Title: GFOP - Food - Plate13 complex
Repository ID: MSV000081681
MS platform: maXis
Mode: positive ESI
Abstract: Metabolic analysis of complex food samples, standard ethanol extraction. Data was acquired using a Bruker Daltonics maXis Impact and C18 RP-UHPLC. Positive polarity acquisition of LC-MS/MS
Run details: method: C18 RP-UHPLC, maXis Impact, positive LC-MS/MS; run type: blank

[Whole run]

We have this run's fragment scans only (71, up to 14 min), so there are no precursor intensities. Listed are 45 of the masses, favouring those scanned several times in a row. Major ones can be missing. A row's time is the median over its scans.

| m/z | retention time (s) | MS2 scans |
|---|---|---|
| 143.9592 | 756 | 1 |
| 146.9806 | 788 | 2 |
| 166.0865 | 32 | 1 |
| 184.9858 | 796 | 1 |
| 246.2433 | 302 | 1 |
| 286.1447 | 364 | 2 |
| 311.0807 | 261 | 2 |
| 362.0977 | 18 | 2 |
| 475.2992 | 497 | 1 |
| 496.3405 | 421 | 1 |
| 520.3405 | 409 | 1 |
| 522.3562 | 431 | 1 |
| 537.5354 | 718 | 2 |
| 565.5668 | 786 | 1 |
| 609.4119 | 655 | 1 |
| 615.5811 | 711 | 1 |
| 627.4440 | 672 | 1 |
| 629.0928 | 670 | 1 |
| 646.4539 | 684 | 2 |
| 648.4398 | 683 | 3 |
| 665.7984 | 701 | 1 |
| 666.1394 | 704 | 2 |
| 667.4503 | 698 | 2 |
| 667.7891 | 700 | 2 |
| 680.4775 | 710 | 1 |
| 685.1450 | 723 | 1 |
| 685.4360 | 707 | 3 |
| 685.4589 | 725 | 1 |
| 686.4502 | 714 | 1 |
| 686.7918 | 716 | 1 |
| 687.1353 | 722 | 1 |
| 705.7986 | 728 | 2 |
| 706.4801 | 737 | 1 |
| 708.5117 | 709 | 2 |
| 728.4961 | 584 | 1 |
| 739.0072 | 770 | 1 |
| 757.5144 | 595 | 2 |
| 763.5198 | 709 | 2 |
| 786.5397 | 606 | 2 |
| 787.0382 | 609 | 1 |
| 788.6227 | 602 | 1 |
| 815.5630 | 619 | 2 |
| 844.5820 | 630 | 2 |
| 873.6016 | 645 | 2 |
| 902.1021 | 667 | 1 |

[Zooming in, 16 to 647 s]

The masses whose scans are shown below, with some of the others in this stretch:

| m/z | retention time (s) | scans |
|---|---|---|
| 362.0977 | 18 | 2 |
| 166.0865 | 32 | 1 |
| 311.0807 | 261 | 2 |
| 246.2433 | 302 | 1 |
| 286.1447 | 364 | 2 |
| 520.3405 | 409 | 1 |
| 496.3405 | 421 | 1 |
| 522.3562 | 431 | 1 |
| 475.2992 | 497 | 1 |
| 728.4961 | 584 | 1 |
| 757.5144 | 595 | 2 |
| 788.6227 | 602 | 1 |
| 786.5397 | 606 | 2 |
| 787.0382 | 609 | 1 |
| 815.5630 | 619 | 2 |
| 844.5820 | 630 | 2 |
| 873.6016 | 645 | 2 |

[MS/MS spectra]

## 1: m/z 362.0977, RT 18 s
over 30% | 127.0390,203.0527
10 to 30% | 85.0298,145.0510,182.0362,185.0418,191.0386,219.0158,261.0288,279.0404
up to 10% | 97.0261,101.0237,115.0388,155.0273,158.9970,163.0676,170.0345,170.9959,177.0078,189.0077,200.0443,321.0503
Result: Fragments with one fitting formula: 115.0388 C5H7O3+, 101.0237 C4H5O3+.

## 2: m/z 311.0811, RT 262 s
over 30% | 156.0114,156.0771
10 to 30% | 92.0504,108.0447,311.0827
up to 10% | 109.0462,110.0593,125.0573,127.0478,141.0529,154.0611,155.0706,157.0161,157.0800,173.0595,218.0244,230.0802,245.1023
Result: Likely Sulfadimethoxine, COc1cc(NS(=O)(=O)c2ccc(N)cc2)nc(OC)n1 (C12H14N4O4S, [M+H]+). (p = 0.79).
Ranked candidates for C12H14N4O4S [M+H]+: Sulfadimethoxine, COc1cc(NS(=O)(=O)c2ccc(N)cc2)nc(OC)n1, p=0.79; sulphamoprine, COc1cc(OC)nc(NS(=O)(=O)c2ccc(N)cc2)n1, p=0.09; Sulfadoxine, COc1ncnc(NS(=O)(=O)c2ccc(N)cc2)c1OC, p=0.05; something else, p=0.07
Annotated peaks: 92.0504 = C6H6N+ (*c1ccc(N)cc1); 108.0447 = C6H6NO+; 154.0611 = C6H8N3O2+ (*Nc1cc(OC)nc(OC)n1); 155.0706 = C8H11O3+; 156.0114 = C6H6NO2S+ (*S(=O)(=O)c1ccc(N)cc1); 156.0771 = C6H10N3O2+ (*Nc1cc(OC)nc(OC)n1); 218.0244 = C6H8N3O4S+ (*S(=O)(=O)Nc1cc(OC)nc(OC)n1); 245.1023 = C12H13N4O2+; 311.0827 = C12H15N4O4S+ (precursor)

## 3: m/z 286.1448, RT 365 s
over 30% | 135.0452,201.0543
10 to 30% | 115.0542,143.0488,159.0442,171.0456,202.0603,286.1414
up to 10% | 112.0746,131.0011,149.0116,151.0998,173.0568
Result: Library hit: Piperine; C17H19NO3; [M+H]+; O=C(C=CC=Cc1ccc2c(c1)OCO2)N1CCCCC1.
Annotated peaks: 115.0542 = C9H7+; 143.0488 = C10H7O+; 159.0442 = C10H7O2+; 201.0543 = C12H9O3+ (*C(=O)C=CC=Cc1ccc2c(c1)OCO2); 286.1414 = C17H20NO3+ (precursor)

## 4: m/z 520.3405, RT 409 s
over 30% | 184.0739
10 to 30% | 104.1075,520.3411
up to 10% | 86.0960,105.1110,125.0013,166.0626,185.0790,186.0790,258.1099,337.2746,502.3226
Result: [M+H]+ of LPC 18:2, C26H50NO7P (rule-based lipid annotation).
Annotated peaks: 104.1075 = C5H14NO+; 184.0739 = C5H15NO4P+; 258.1099 = C8H21NO6P+; 337.2746 = C21H37O3+; 520.3411 = C26H51NO7P+ (precursor)

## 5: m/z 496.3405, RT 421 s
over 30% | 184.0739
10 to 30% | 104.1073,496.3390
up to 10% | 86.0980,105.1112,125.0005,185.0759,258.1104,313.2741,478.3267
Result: LPC 16:0, C24H50NO7P, [M+H]+; lysophosphatidylcholine by its class-specific fragments.
Annotated peaks: 104.1073 = C5H14NO+; 184.0739 = C5H15NO4P+; 478.3267 = C24H49NO6P+; 496.3390 = C24H51NO7P+ (precursor)

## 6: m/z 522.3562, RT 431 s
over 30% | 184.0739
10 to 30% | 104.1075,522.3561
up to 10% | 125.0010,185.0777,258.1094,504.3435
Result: Lipid: LPC 18:1 (C26H52NO7P, [M+H]+).
Annotated peaks: 104.1075 = C5H14NO+; 184.0739 = C5H15NO4P+; 258.1094 = C8H21NO6P+; 504.3435 = C26H51NO6P+; 522.3561 = C26H53NO7P+ (precursor)

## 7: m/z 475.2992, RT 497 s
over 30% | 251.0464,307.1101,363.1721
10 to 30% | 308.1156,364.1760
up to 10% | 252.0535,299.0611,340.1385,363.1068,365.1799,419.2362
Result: C28H44O4P+; most likely C28H43O4P as [M+H]+. No structure assigned. (p = 0.90).
Annotated peaks: 251.0464 = C12H12O4P+; 307.1101 = C16H20O4P+; 363.1721 = C20H28O4P+; 419.2362 = C24H36O4P+

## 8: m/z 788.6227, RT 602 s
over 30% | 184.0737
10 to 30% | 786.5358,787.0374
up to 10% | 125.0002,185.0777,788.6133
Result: C44H87NO8P+; most likely C44H86NO8P as [M+H]+. No structure assigned. (p = 0.98).
Annotated peaks: 184.0737 = C5H15NO4P+; 788.6133 = C44H87NO8P+ (precursor)

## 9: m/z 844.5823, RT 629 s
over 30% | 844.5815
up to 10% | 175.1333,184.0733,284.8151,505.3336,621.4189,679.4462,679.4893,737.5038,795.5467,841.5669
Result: Precursor ion composition C49H83NO8P+; no structure assigned.
Annotated peaks: 175.1333 = C9H19O3+; 184.0733 = C5H15NO4P+; 505.3336 = C33H45O4+; 844.5815 = C49H83NO8P+ (precursor)

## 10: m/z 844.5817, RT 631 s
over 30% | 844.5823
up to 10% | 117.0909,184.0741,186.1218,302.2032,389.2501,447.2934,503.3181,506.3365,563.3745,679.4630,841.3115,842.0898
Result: Precursor ion composition C49H83NO8P+; no structure assigned.
Annotated peaks: 117.0909 = C6H13O2+; 184.0741 = C5H15NO4P+; 503.3181 = C29H46NO4P+•; 563.3745 = C36H51O5+; 844.5823 = C49H83NO8P+ (precursor)

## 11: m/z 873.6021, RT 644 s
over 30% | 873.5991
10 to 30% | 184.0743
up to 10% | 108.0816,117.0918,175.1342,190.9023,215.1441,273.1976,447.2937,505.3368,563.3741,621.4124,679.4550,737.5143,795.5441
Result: Fragments with one fitting formula: 117.0918 C6H13O2+, 108.0816 C7H10N+.

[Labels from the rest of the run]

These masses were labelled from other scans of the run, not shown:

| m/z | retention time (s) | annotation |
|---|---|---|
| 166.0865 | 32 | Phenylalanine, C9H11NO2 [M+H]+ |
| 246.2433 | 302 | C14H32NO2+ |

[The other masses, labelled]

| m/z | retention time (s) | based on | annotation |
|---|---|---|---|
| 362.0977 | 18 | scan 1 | unassigned |
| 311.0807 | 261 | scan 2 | likely Sulfadimethoxine, C12H14N4O4S [M+H]+, often an added standard |
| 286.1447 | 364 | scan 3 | putatively Piperine, C17H19NO3 [M+H]+ |
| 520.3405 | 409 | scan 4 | LPC 18:2, C26H50NO7P [M+H]+ |
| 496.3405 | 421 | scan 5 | LPC 16:0, C24H50NO7P [M+H]+ |
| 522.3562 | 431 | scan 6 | LPC 18:1, C26H52NO7P [M+H]+ |
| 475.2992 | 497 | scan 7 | probably C28H43O4P [M+H]+ |
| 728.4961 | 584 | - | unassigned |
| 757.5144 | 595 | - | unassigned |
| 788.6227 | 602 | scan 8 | probably C44H86NO8P [M+H]+ |
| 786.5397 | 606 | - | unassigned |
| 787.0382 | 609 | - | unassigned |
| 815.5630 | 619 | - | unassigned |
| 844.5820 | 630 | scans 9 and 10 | C49H83NO8P+ |
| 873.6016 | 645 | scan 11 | unassigned |